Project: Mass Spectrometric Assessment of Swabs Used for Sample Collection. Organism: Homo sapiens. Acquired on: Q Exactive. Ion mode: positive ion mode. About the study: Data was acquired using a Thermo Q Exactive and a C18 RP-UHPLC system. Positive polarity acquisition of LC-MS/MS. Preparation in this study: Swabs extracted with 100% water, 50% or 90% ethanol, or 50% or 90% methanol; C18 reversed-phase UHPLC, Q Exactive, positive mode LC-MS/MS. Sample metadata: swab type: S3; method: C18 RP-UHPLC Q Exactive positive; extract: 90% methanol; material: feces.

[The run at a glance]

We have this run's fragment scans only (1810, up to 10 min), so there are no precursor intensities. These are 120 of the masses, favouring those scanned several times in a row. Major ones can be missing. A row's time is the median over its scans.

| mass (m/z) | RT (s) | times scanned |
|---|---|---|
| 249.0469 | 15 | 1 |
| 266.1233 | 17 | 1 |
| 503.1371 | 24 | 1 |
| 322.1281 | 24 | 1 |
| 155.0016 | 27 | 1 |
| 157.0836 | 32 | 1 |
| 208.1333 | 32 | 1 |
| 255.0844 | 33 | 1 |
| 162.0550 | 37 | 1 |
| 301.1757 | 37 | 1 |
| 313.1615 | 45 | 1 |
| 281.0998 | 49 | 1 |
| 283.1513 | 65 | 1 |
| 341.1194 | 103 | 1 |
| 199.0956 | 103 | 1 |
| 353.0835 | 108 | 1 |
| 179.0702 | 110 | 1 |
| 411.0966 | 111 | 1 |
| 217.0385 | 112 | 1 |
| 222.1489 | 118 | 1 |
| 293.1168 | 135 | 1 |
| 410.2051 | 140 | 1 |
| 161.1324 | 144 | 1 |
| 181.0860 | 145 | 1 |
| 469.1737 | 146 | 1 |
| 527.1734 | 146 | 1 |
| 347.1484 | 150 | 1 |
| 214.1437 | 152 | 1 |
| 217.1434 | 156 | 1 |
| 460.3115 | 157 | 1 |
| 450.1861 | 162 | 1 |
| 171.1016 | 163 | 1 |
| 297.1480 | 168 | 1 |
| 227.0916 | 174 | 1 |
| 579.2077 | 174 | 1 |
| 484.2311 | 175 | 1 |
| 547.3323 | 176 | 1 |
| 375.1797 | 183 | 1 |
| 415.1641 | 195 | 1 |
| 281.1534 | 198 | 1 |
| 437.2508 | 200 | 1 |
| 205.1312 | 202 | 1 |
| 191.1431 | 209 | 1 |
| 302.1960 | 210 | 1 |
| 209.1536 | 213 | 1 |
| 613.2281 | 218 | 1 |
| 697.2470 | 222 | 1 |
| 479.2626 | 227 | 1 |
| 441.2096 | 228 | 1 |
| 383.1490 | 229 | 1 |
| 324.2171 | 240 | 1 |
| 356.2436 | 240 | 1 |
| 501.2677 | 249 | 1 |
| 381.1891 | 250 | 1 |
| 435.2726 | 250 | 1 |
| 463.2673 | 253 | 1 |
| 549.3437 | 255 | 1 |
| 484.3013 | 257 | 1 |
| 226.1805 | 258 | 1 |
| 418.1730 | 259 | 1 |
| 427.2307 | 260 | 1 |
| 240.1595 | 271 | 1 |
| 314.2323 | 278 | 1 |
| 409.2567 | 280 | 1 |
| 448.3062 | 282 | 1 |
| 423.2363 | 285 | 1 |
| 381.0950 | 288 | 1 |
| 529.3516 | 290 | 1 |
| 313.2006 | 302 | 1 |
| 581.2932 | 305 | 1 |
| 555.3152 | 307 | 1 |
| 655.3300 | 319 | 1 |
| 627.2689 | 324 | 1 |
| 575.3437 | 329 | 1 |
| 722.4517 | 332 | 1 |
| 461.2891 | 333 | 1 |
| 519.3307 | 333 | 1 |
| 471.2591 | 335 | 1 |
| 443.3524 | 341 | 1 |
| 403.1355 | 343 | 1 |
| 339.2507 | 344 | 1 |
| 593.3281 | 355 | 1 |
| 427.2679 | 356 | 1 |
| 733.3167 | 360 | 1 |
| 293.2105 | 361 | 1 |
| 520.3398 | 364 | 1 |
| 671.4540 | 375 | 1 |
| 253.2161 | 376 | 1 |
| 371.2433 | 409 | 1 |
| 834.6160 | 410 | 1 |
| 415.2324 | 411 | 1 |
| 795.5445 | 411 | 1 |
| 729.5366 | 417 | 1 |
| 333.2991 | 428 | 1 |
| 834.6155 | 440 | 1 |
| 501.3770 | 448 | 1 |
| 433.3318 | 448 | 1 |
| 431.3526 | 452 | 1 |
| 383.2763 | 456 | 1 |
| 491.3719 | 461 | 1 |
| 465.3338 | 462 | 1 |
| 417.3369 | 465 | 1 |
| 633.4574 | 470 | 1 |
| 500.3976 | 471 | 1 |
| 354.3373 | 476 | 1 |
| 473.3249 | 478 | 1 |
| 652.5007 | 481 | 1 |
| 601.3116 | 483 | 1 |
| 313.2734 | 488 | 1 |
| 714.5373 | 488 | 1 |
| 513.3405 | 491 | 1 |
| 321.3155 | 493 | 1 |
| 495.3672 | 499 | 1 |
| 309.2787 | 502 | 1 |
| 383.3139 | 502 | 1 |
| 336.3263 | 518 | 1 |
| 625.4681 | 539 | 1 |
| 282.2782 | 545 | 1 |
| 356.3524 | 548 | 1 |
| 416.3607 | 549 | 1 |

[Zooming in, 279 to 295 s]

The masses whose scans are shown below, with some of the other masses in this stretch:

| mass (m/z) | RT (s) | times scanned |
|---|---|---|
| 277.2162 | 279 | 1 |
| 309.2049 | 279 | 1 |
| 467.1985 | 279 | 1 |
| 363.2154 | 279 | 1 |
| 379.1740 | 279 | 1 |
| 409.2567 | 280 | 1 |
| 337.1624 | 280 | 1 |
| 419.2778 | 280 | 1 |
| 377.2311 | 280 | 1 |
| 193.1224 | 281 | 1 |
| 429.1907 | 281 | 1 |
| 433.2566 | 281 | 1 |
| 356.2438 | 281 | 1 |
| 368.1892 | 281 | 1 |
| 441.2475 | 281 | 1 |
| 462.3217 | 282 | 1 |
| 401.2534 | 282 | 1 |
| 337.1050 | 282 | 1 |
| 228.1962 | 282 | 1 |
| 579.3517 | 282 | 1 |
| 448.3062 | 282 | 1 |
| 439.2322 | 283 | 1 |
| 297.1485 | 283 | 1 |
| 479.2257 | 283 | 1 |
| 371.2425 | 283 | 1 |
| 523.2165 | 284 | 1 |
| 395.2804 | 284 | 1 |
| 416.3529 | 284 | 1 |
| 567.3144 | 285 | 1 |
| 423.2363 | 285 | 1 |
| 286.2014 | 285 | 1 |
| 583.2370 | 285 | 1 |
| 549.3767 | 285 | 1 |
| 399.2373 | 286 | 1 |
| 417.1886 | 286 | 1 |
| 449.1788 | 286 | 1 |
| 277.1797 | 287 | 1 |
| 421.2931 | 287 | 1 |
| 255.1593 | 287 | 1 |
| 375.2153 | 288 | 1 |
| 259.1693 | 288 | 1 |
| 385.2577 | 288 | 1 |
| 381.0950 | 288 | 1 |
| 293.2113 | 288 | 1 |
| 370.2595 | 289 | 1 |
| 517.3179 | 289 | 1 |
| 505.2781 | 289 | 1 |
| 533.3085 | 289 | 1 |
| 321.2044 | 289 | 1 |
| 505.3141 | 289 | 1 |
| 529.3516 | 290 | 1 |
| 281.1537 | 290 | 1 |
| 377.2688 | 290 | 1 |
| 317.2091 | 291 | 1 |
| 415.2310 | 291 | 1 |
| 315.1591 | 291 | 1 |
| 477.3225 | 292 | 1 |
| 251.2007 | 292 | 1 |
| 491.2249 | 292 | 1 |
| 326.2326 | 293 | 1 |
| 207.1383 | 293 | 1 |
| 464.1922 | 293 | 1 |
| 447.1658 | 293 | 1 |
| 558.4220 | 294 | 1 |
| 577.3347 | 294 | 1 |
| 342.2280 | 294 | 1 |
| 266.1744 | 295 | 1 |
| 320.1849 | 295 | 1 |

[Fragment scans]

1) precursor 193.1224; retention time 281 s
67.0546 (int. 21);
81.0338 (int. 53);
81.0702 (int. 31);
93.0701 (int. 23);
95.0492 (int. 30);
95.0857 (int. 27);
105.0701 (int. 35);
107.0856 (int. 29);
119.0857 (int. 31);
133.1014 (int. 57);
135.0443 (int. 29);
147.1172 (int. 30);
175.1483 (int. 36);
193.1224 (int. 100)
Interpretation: Ion formula C12H17O2+; adduct and structure open. A better scan would help confirm this.
Peak formulas, by exact mass:
  67.0546 C5H7+
  81.0338 C5H5O+
  81.0702 C6H9+
  93.0701 C7H9+
  95.0492 C6H7O+ (C6H10O lost)
  95.0857 C7H11+ (C5H6O2 lost)
  105.0701 C8H9+ (C4H8O2 lost)
  107.0856 C8H11+ (C4H6O2 lost)
  119.0857 C9H11+ (C3H6O2 lost)
  135.0443 C8H7O2+ (C4H10 lost)
  147.1172 C11H15+ (CH2O2 lost)
  193.1224 precursor

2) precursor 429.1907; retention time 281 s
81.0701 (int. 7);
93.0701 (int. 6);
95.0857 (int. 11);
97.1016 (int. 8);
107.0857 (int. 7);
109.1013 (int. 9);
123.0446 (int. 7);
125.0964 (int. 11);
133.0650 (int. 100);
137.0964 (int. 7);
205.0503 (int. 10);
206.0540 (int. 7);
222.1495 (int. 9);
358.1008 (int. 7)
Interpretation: Ion formula C24H29O7+; adduct and structure open. A better scan would help confirm this.
Peak formulas, by exact mass:
  81.0701 C6H9+
  93.0701 C7H9+
  95.0857 C7H11+
  97.1016 C7H13+
  107.0857 C8H11+
  109.1013 C8H13+
  123.0446 C7H7O2+
  133.0650 C9H9O+
  137.0964 C9H13O+
  205.0503 C11H9O4+

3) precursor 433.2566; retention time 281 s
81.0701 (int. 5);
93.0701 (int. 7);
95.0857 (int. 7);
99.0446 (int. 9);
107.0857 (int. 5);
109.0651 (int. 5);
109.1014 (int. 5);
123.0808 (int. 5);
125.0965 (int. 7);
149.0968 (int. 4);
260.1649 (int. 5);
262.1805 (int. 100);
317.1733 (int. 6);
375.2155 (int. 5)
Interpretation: Small ions: 123.0808 C8H11O+, 109.1014 C8H13+, 107.0857 C8H11+, 99.0446 C5H7O2+, 95.0857 C7H11+, 93.0701 C7H9+, 81.0701 C6H9+.

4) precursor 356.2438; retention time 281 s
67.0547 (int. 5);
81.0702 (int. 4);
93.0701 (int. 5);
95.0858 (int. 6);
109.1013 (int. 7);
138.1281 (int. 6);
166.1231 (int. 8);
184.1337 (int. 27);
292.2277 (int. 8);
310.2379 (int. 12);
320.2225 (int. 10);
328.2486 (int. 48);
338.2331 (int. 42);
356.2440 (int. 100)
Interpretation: Ion formula C19H34NO5+; adduct and structure open.
Peak formulas, by exact mass:
  67.0547 C5H7+
  81.0702 C6H9+
  93.0701 C7H9+
  95.0858 C7H11+
  109.1013 C8H13+
  138.1281 C9H16N+
  166.1231 C10H16NO+
  184.1337 C10H18NO2+
  292.2277 C18H30NO2+ (CH2O2 + H2O lost)
  310.2379 C18H32NO3+ (CH2O2 lost)
  320.2225 C19H30NO3+ (2 H2O lost)
  328.2486 C18H34NO4+ (CO lost)
  338.2331 C19H32NO4+ (H2O lost)
  356.2440 precursor

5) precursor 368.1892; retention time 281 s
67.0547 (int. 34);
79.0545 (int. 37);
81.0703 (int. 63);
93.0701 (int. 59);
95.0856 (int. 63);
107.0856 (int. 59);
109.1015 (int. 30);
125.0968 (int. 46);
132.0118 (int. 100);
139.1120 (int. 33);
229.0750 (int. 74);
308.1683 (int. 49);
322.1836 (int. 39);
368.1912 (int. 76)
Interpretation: Ion formula C19H30NO4S+; adduct and structure open.
Peak formulas, by exact mass:
  67.0547 C5H7+
  79.0545 C6H7+
  81.0703 C6H9+
  93.0701 C7H9+
  95.0856 C7H11+
  107.0856 C8H11+
  109.1015 C8H13+
  132.0118 C4H6NO2S+
  139.1120 C9H15O+
  308.1683 C17H26NO2S+ (C2H4O2 lost)
  322.1836 C18H28NO2S+ (CH2O2 lost)
  368.1912 precursor

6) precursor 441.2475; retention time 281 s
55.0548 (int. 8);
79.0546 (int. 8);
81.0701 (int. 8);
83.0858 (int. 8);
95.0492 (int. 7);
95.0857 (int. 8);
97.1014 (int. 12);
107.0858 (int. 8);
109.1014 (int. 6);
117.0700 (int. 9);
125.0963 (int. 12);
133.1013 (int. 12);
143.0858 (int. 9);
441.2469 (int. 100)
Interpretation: Tentative composition C21H38NaO8+. This ion alone may not settle the call.
Peak formulas, by exact mass:
  55.0548 C4H7+
  79.0546 C6H7+
  81.0701 C6H9+
  83.0858 C6H11+
  95.0492 C6H7O+
  95.0857 C7H11+
  97.1014 C7H13+
  107.0858 C8H11+
  109.1014 C8H13+
  117.0700 C9H9+
  143.0858 C11H11+
  441.2469 precursor

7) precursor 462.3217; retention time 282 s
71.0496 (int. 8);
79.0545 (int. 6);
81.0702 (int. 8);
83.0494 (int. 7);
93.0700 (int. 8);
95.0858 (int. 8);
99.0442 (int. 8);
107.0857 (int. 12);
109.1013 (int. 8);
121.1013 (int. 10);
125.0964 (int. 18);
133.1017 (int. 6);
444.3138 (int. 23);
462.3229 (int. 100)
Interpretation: Small ions: 109.1013 C8H13+, 107.0857 C8H11+, 99.0442 C5H7O2+, 95.0858 C7H11+, 93.0700 C7H9+, 83.0494 C5H7O+, 81.0702 C6H9+, 79.0545 C6H7+, 71.0496 C4H7O+.

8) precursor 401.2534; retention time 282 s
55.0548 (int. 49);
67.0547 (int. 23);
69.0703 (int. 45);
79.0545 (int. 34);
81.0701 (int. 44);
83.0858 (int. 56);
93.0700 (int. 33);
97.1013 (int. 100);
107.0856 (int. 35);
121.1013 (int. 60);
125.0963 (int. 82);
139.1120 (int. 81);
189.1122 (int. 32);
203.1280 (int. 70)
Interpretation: Ion C21H37O7+, likely [M+H]+ of C21H36O7; structure open. A better scan would help confirm this.
Peak formulas, by exact mass:
  55.0548 C4H7+
  67.0547 C5H7+
  69.0703 C5H9+
  79.0545 C6H7+
  81.0701 C6H9+
  83.0858 C6H11+
  93.0700 C7H9+
  97.1013 C7H13+
  107.0856 C8H11+
  139.1120 C9H15O+
  189.1122 C9H17O4+
  203.1280 C10H19O4+

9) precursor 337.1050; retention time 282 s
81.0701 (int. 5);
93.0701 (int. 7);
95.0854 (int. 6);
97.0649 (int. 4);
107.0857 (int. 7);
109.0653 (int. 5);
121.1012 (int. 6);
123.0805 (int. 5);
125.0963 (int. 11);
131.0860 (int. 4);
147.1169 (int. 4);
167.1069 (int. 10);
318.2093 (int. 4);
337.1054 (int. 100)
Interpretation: Tentative composition C18H18NaO5+. A better scan would help confirm this.
Peak formulas, by exact mass:
  81.0701 C6H9+
  93.0701 C7H9+
  95.0854 C7H11+
  97.0649 C6H9O+
  107.0857 C8H11+
  109.0653 C7H9O+
  123.0805 C8H11O+
  131.0860 C10H11+
  147.1169 C11H15+
  167.1069 C10H15O2+
  337.1054 precursor

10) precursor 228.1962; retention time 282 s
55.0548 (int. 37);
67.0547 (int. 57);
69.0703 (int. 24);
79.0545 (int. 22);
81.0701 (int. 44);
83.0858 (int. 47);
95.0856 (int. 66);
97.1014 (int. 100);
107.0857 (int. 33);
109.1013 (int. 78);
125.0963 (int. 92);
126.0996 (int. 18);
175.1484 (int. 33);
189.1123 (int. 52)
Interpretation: Ion C13H26NO2+, likely [M+NH4]+ of C13H22O2; structure open.
Peak formulas, by exact mass:
  55.0548 C4H7+
  67.0547 C5H7+
  69.0703 C5H9+
  79.0545 C6H7+
  81.0701 C6H9+
  83.0858 C6H11+
  95.0856 C7H11+
  97.1014 C7H13+
  107.0857 C8H11+
  109.1013 C8H13+
  175.1484 C13H19+ (2 H2O + NH3 lost)

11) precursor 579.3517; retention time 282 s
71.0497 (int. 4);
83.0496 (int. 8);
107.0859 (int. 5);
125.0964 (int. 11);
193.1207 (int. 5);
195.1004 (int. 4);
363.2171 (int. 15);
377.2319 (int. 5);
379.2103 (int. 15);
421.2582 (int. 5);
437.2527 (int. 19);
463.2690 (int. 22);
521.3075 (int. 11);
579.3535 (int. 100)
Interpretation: Tentative composition C32H51O9+. A better scan would help confirm this.
Peak formulas, by exact mass:
  71.0497 C4H7O+
  83.0496 C5H7O+
  107.0859 C8H11+
  363.2171 C21H31O5+
  377.2319 C22H33O5+
  421.2582 C24H37O6+
  437.2527 C24H37O7+
  463.2690 C26H39O7+
  579.3535 precursor

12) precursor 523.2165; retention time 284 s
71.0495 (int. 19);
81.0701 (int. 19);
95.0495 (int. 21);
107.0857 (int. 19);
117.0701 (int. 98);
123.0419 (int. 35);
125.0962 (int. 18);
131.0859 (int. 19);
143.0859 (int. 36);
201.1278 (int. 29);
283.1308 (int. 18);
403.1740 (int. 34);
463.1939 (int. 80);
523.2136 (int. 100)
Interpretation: Ion C24H36NaO11+, likely [M+Na]+ of C24H36O11; structure open.
Peak formulas, by exact mass:
  71.0495 C4H7O+
  81.0701 C6H9+
  95.0495 C6H7O+
  107.0857 C8H11+
  117.0701 C9H9+
  123.0419 C5H8NaO2+
  131.0859 C10H11+
  143.0859 C11H11+
  201.1278 C14H17O+
  283.1308 C16H20NaO3+
  403.1740 C20H28NaO7+
  463.1939 C22H32NaO9+ (C2H4O2 lost)
  523.2136 precursor

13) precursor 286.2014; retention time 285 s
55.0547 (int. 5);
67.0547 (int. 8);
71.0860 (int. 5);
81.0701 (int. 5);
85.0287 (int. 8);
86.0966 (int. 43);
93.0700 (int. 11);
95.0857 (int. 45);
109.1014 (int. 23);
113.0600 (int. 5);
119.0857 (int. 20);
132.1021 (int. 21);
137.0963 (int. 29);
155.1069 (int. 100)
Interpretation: Ion formula C15H28NO4+; adduct and structure open. Likely class: Carboxylic acids and derivatives.
Peak formulas, by exact mass:
  55.0547 C4H7+
  67.0547 C5H7+
  71.0860 C5H11+
  81.0701 C6H9+
  85.0287 C4H5O2+
  86.0966 C5H12N+
  93.0700 C7H9+
  95.0857 C7H11+
  109.1014 C8H13+
  113.0600 C6H9O2+
  119.0857 C9H11+
  132.1021 C6H14NO2+
  137.0963 C9H13O+
  155.1069 C9H15O2+

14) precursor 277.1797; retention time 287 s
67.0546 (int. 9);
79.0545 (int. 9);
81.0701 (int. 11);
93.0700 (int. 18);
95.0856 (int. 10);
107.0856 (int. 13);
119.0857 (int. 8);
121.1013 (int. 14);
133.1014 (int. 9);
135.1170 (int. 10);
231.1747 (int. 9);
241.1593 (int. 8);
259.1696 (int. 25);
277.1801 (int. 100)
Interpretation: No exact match. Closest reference: FA 18:2;O3 ([M+H-2H2O]+ 293.2111), shifted by -16.0313 (-CH4). Ion formula C17H25O3+. Treat the relationship as a lead only.
Peak formulas, by exact mass:
  67.0546 C5H7+
  79.0545 C6H7+
  81.0701 C6H9+
  93.0700 C7H9+
  95.0856 C7H11+
  107.0856 C8H11+
  119.0857 C9H11+
  135.1170 C10H15+
  231.1747 C16H23O+ (CH2O2 lost)
  241.1593 C17H21O+ (2 H2O lost)
  259.1696 C17H23O2+ (H2O lost)
  277.1801 precursor

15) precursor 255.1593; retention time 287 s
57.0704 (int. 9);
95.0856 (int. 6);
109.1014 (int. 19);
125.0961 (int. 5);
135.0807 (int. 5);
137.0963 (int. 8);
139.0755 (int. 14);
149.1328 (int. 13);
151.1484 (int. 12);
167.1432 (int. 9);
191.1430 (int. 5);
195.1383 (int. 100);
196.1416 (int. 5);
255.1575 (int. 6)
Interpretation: Ion formula C14H23O4+; adduct and structure open.
Peak formulas, by exact mass:
  57.0704 C4H9+
  95.0856 C7H11+
  109.1014 C8H13+
  135.0807 C9H11O+
  137.0963 C9H13O+
  139.0755 C8H11O2+
  149.1328 C11H17+
  151.1484 C11H19+
  167.1432 C11H19O+ (C3H4O3 lost)
  191.1430 C13H19O+ (CH2O2 + H2O lost)
  195.1383 C12H19O2+ (C2H4O2 lost)
  255.1575 precursor

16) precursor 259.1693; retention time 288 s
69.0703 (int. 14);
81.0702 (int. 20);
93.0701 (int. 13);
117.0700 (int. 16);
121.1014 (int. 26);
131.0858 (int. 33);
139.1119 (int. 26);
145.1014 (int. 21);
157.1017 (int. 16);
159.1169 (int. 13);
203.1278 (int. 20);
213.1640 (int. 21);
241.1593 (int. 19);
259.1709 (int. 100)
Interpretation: Ion formula C17H23O2+; adduct and structure open.
Peak formulas, by exact mass:
  69.0703 C5H9+
  81.0702 C6H9+
  93.0701 C7H9+
  117.0700 C9H9+
  131.0858 C10H11+
  139.1119 C9H15O+
  145.1014 C11H13+
  157.1017 C12H13+
  159.1169 C12H15+
  213.1640 C16H21+ (CH2O2 lost)
  241.1593 C17H21O+ (H2O lost)
  259.1709 precursor

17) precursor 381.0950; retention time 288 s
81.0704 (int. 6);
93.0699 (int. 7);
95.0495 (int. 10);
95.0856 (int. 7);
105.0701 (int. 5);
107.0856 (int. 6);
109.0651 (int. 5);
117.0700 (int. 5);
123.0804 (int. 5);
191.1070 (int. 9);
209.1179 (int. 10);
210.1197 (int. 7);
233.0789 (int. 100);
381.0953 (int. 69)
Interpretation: Small ions: 123.0804 C8H11O+, 107.0856 C8H11+, 95.0856 C7H11+, 95.0495 C6H7O+, 93.0699 C7H9+, 81.0704 C6H9+. Tentative formulas, best first: C19H18NaO7+, score 0.09.

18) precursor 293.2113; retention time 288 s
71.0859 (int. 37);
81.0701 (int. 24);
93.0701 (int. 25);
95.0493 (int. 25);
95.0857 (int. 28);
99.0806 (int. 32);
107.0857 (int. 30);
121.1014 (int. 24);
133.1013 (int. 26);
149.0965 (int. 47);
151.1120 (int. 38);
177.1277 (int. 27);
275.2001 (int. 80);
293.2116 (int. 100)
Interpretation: Ion formula C18H29O3+; adduct and structure open. Likely class: Fatty Acyls.
Peak formulas, by exact mass:
  71.0859 C5H11+
  81.0701 C6H9+
  93.0701 C7H9+
  95.0493 C6H7O+
  95.0857 C7H11+
  99.0806 C6H11O+
  107.0857 C8H11+
  149.0965 C10H13O+
  151.1120 C10H15O+
  177.1277 C12H17O+
  275.2001 C18H27O2+ (H2O lost)
  293.2116 precursor

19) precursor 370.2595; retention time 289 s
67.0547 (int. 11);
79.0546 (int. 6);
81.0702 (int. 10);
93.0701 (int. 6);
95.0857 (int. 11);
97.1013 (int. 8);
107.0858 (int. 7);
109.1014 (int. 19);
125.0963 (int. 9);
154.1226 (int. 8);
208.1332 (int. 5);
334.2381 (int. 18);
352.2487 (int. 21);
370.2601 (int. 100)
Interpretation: Ion formula C20H36NO5+; adduct and structure open.
Peak formulas, by exact mass:
  67.0547 C5H7+
  79.0546 C6H7+
  81.0702 C6H9+
  93.0701 C7H9+
  95.0857 C7H11+
  97.1013 C7H13+
  107.0858 C8H11+
  109.1014 C8H13+
  154.1226 C9H16NO+
  208.1332 C12H18NO2+
  334.2381 C20H32NO3+ (2 H2O lost)
  352.2487 C20H34NO4+ (H2O lost)
  370.2601 precursor

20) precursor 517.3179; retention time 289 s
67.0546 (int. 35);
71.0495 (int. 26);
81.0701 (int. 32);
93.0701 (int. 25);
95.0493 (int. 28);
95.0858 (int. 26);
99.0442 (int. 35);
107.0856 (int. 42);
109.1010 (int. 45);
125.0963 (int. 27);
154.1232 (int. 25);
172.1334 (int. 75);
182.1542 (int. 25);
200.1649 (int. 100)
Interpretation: Tentative composition C30H45O7+. A better scan would help confirm this.
Peak formulas, by exact mass:
  67.0546 C5H7+
  71.0495 C4H7O+
  81.0701 C6H9+
  93.0701 C7H9+
  95.0493 C6H7O+
  95.0858 C7H11+
  99.0442 C5H7O2+
  107.0856 C8H11+
  109.1010 C8H13+

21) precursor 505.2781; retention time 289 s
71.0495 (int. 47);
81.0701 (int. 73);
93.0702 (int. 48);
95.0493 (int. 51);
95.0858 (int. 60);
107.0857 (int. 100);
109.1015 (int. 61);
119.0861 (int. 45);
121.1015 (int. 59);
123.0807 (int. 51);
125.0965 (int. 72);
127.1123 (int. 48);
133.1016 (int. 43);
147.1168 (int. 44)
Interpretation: Tentative composition C26H42NaO8+. A better scan would help confirm this.
Peak formulas, by exact mass:
  71.0495 C4H7O+
  81.0701 C6H9+
  93.0702 C7H9+
  95.0493 C6H7O+
  95.0858 C7H11+
  107.0857 C8H11+
  109.1015 C8H13+
  119.0861 C9H11+
  123.0807 C8H11O+
  127.1123 C8H15O+
  147.1168 C11H15+

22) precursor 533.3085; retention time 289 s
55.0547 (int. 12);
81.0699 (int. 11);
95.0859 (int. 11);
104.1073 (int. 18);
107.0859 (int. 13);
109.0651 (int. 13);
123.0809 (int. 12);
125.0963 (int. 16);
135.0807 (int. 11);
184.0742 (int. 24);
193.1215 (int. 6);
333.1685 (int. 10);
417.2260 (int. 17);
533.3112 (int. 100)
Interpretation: Small ions: 135.0807 C9H11O+, 123.0809 C8H11O+, 109.0651 C7H9O+, 107.0859 C8H11+, 104.1073 C5H14NO+, 95.0859 C7H11+, 81.0699 C6H9+, 55.0547 C4H7+. Possible markers: 104.1073 (choline).

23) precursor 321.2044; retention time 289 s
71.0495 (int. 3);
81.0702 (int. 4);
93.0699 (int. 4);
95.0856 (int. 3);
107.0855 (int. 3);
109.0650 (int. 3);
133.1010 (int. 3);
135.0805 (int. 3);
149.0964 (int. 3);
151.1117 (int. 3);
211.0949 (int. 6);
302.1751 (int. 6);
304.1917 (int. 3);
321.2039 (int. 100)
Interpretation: Small ions: 151.1117 C10H15O+, 149.0964 C10H13O+, 135.0805 C9H11O+, 109.0650 C7H9O+, 107.0855 C8H11+, 95.0856 C7H11+, 93.0699 C7H9+, 81.0702 C6H9+, 71.0495 C4H7O+.

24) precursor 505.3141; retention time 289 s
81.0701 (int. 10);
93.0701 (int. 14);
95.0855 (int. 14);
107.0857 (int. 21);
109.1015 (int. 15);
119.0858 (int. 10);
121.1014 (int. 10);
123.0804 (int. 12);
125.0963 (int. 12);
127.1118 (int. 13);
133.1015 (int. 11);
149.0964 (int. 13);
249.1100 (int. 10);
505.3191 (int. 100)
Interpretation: Level 4: C29H45O7+.
Peak formulas, by exact mass:
  81.0701 C6H9+
  93.0701 C7H9+
  95.0855 C7H11+
  107.0857 C8H11+
  109.1015 C8H13+
  119.0858 C9H11+
  123.0804 C8H11O+
  127.1118 C8H15O+
  149.0964 C10H13O+
  505.3191 precursor

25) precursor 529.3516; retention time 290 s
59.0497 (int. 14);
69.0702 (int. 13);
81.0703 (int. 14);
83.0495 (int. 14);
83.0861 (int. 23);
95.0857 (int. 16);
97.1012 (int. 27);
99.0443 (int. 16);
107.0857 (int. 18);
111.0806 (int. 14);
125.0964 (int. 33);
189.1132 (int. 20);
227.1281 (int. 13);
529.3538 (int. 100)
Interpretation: Small ions: 111.0806 C7H11O+, 107.0857 C8H11+, 99.0443 C5H7O2+, 97.1012 C7H13+, 95.0857 C7H11+, 83.0861 C6H11+, 83.0495 C5H7O+, 81.0703 C6H9+, 69.0702 C5H9+, 59.0497 C3H7O+.

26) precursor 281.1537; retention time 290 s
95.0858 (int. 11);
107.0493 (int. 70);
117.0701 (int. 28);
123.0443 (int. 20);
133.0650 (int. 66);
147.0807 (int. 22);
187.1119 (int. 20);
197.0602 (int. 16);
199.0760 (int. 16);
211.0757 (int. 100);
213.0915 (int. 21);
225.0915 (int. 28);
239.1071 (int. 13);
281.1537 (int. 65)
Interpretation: Tentative composition C19H21O2+.
Peak formulas, by exact mass:
  95.0858 C7H11+
  107.0493 C7H7O+
  117.0701 C9H9+
  123.0443 C7H7O2+
  133.0650 C9H9O+
  147.0807 C10H11O+
  187.1119 C13H15O+ (C6H6O lost)
  197.0602 C13H9O2+ (C6H12 lost)
  199.0760 C13H11O2+ (C6H10 lost)
  211.0757 C14H11O2+ (C5H10 lost)
  213.0915 C14H13O2+ (C5H8 lost)
  225.0915 C15H13O2+ (C4H8 lost)
  239.1071 C16H15O2+ (C3H6 lost)
  281.1537 precursor

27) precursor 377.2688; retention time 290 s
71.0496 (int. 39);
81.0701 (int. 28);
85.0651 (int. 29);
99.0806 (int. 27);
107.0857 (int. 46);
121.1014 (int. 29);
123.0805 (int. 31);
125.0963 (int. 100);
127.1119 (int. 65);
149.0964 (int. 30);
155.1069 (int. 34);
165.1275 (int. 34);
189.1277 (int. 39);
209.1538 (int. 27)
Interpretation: Precursor ion composition C23H37O4+; no structure assigned.
Peak formulas, by exact mass:
  71.0496 C4H7O+
  81.0701 C6H9+
  85.0651 C5H9O+
  99.0806 C6H11O+
  107.0857 C8H11+
  123.0805 C8H11O+
  127.1119 C8H15O+
  149.0964 C10H13O+
  155.1069 C9H15O2+
  165.1275 C11H17O+
  189.1277 C13H17O+
  209.1538 C13H21O2+

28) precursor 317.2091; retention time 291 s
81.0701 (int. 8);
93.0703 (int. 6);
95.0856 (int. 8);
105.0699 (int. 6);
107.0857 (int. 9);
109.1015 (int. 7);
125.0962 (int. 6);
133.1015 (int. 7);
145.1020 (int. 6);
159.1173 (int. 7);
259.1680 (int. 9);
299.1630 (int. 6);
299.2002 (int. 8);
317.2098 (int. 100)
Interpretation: Ion formula C18H30NaO3+; adduct and structure open. This ion alone may not settle the call.
Peak formulas, by exact mass:
  81.0701 C6H9+
  93.0703 C7H9+
  95.0856 C7H11+
  105.0699 C8H9+
  107.0857 C8H11+
  109.1015 C8H13+
  145.1020 C11H13+
  159.1173 C12H15+
  259.1680 C15H24NaO2+ (C3H6O lost)
  317.2098 precursor

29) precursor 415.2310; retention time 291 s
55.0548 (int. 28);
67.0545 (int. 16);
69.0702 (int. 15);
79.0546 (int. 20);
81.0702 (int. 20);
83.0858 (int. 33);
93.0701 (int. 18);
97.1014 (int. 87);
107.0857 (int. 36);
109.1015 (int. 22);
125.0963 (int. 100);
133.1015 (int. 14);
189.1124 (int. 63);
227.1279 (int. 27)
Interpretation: Ion formula C21H35O8+; adduct and structure open.
Peak formulas, by exact mass:
  55.0548 C4H7+
  67.0545 C5H7+
  69.0702 C5H9+
  79.0546 C6H7+
  81.0702 C6H9+
  83.0858 C6H11+
  93.0701 C7H9+
  97.1014 C7H13+
  107.0857 C8H11+
  109.1015 C8H13+
  189.1124 C9H17O4+
  227.1279 C12H19O4+

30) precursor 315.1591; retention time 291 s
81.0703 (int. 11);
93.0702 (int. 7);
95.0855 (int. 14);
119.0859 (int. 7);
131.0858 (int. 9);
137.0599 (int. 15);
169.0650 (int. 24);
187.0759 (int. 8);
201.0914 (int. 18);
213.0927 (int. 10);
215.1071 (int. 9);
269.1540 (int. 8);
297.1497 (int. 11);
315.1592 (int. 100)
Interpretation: Ion formula C19H23O4+; adduct and structure open.
Peak formulas, by exact mass:
  81.0703 C6H9+
  93.0702 C7H9+
  95.0855 C7H11+
  119.0859 C9H11+
  131.0858 C10H11+
  137.0599 C8H9O2+
  169.0650 C12H9O+
  187.0759 C12H11O2+
  201.0914 C13H13O2+
  215.1071 C14H15O2+
  269.1540 C18H21O2+ (CH2O2 lost)
  297.1497 C19H21O3+ (H2O lost)
  315.1592 precursor

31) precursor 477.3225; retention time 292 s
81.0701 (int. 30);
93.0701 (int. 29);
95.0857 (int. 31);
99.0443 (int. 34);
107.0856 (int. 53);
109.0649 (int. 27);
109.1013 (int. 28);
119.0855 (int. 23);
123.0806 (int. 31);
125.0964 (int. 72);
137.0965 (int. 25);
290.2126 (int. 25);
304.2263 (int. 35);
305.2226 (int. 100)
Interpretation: Ion formula C28H45O6+; adduct and structure open.
Peak formulas, by exact mass:
  81.0701 C6H9+
  93.0701 C7H9+
  95.0857 C7H11+
  99.0443 C5H7O2+
  107.0856 C8H11+
  109.0649 C7H9O+
  109.1013 C8H13+
  119.0855 C9H11+
  123.0806 C8H11O+
  137.0965 C9H13O+

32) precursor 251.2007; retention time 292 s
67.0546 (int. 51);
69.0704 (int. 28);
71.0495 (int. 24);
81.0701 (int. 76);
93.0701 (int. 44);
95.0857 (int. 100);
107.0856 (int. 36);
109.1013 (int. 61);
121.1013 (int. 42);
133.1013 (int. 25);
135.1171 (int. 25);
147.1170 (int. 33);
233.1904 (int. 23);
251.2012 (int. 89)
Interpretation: Ion formula C16H27O2+; adduct and structure open. Likely class: Fatty Acyls.
Peak formulas, by exact mass:
  67.0546 C5H7+
  69.0704 C5H9+
  71.0495 C4H7O+
  81.0701 C6H9+
  93.0701 C7H9+
  95.0857 C7H11+
  107.0856 C8H11+
  109.1013 C8H13+
  135.1171 C10H15+
  147.1170 C11H15+
  233.1904 C16H25O+ (H2O lost)
  251.2012 precursor

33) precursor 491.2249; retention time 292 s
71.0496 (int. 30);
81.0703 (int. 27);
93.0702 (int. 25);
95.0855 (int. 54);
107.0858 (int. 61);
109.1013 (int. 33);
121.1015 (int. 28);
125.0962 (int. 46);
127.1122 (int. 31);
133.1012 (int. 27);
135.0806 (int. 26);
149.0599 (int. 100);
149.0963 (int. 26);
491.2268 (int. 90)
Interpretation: Tentative composition C24H36NaO9+. This ion alone may not settle the call.
Peak formulas, by exact mass:
  71.0496 C4H7O+
  81.0703 C6H9+
  93.0702 C7H9+
  95.0855 C7H11+
  107.0858 C8H11+
  109.1013 C8H13+
  127.1122 C8H15O+
  135.0806 C9H11O+
  149.0599 C9H9O2+
  149.0963 C10H13O+
  491.2268 precursor

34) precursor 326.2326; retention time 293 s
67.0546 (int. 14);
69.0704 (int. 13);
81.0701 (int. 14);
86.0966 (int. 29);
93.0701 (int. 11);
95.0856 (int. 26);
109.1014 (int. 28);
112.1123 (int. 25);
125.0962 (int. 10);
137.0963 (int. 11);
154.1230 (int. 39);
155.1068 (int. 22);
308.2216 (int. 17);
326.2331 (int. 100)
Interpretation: Ion formula C18H32NO4+; adduct and structure open.
Peak formulas, by exact mass:
  67.0546 C5H7+
  69.0704 C5H9+
  81.0701 C6H9+
  86.0966 C5H12N+
  93.0701 C7H9+
  95.0856 C7H11+
  109.1014 C8H13+
  112.1123 C7H14N+
  137.0963 C9H13O+
  154.1230 C9H16NO+
  155.1068 C9H15O2+
  308.2216 C18H30NO3+ (H2O lost)
  326.2331 precursor

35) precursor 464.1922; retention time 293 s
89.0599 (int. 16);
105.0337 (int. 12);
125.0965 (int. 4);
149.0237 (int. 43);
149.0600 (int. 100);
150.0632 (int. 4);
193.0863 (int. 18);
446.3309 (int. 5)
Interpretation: Ion C23H30NO9+, likely [M+NH4]+ of C23H26O9; structure open. Likely class: Benzene and substituted derivatives.
Peak formulas, by exact mass:
  89.0599 C4H9O2+
  105.0337 C7H5O+
  149.0237 C8H5O3+
  149.0600 C9H9O2+
  193.0863 C11H13O3+
Chance of each structure for C23H26O9 [M+NH4]+:
  O=C(OCCOCCOC(=O)c1ccccc1C(=O)OCCOCCO)c1ccccc1 (in silico), p=0.23
  other, p=0.77

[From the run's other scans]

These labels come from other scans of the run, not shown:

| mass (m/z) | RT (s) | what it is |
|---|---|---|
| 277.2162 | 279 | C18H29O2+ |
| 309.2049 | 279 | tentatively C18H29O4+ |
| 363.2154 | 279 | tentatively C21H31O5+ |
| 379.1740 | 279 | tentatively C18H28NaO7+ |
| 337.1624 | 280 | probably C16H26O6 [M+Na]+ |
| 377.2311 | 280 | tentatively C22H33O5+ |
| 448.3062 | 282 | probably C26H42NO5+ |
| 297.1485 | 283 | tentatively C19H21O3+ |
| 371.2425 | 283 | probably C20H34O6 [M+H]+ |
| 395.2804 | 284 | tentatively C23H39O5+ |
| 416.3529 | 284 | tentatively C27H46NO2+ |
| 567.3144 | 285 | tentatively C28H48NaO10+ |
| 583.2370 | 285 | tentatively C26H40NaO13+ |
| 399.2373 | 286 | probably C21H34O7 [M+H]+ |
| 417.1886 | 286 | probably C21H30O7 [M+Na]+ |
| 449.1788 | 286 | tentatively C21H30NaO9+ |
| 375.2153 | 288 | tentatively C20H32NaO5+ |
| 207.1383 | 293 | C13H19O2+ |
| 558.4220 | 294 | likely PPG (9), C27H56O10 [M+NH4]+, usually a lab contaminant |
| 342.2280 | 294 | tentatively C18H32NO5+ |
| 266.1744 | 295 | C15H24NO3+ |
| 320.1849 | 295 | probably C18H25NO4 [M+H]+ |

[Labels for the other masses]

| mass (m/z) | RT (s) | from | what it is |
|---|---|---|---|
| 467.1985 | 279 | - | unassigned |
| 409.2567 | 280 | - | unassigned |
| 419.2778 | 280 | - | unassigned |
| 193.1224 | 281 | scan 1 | probably C12H17O2+ |
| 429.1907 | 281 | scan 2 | probably C24H29O7+ |
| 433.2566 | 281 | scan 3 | unassigned |
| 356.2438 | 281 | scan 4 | C19H34NO5+ |
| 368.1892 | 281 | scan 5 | C19H30NO4S+ |
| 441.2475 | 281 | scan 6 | tentatively C21H38NaO8+ |
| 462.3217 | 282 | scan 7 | unassigned |
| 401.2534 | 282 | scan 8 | probably C21H36O7 [M+H]+ |
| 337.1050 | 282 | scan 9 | tentatively C18H18NaO5+ |
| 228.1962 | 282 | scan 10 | probably C13H22O2 [M+NH4]+ |
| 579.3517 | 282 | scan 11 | tentatively C32H51O9+ |
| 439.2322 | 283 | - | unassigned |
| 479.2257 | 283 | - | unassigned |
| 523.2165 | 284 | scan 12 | probably C24H36O11 [M+Na]+ |
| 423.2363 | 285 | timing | probably [M+Na]+ of the molecule that gives 401.2534 (C21H36O7) |
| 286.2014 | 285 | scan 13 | C15H28NO4+ |
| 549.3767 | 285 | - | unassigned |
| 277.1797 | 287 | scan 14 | C17H25O3+ |
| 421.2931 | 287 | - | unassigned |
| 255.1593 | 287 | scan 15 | C14H23O4+ |
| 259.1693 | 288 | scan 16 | C17H23O2+ |
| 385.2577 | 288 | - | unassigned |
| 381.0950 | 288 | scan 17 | unassigned |
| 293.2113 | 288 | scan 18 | C18H29O3+ |
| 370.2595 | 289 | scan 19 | C20H36NO5+ |
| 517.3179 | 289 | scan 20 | tentatively C30H45O7+ |
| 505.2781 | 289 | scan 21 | tentatively C26H42NaO8+ |
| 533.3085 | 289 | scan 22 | unassigned |
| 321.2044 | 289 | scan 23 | unassigned |
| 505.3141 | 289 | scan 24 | C29H45O7+ |
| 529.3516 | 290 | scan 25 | unassigned |
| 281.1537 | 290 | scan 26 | tentatively C19H21O2+ |
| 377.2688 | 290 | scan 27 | C23H37O4+ |
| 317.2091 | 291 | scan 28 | probably C18H30NaO3+ |
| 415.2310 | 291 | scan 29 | C21H35O8+ |
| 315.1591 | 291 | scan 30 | C19H23O4+ |
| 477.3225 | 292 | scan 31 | C28H45O6+ |
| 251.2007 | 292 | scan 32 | C16H27O2+ |
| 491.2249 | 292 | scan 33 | tentatively C24H36NaO9+ |
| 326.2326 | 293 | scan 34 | C18H32NO4+ |
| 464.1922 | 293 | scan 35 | probably C23H26O9 [M+NH4]+ |
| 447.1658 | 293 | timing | probably [M+H]+ of the molecule that gives 464.1922 (C23H26O9) |
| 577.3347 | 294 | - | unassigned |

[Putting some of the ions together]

- At 282 s, 2 masses probably come from one molecule, C21H36O7: 401.2534 [M+H]+ and 423.2363 [M+Na]+.
- At 293 s, 2 masses probably come from one molecule, C23H26O9: 464.1922 [M+NH4]+ and 447.1658 [M+H]+.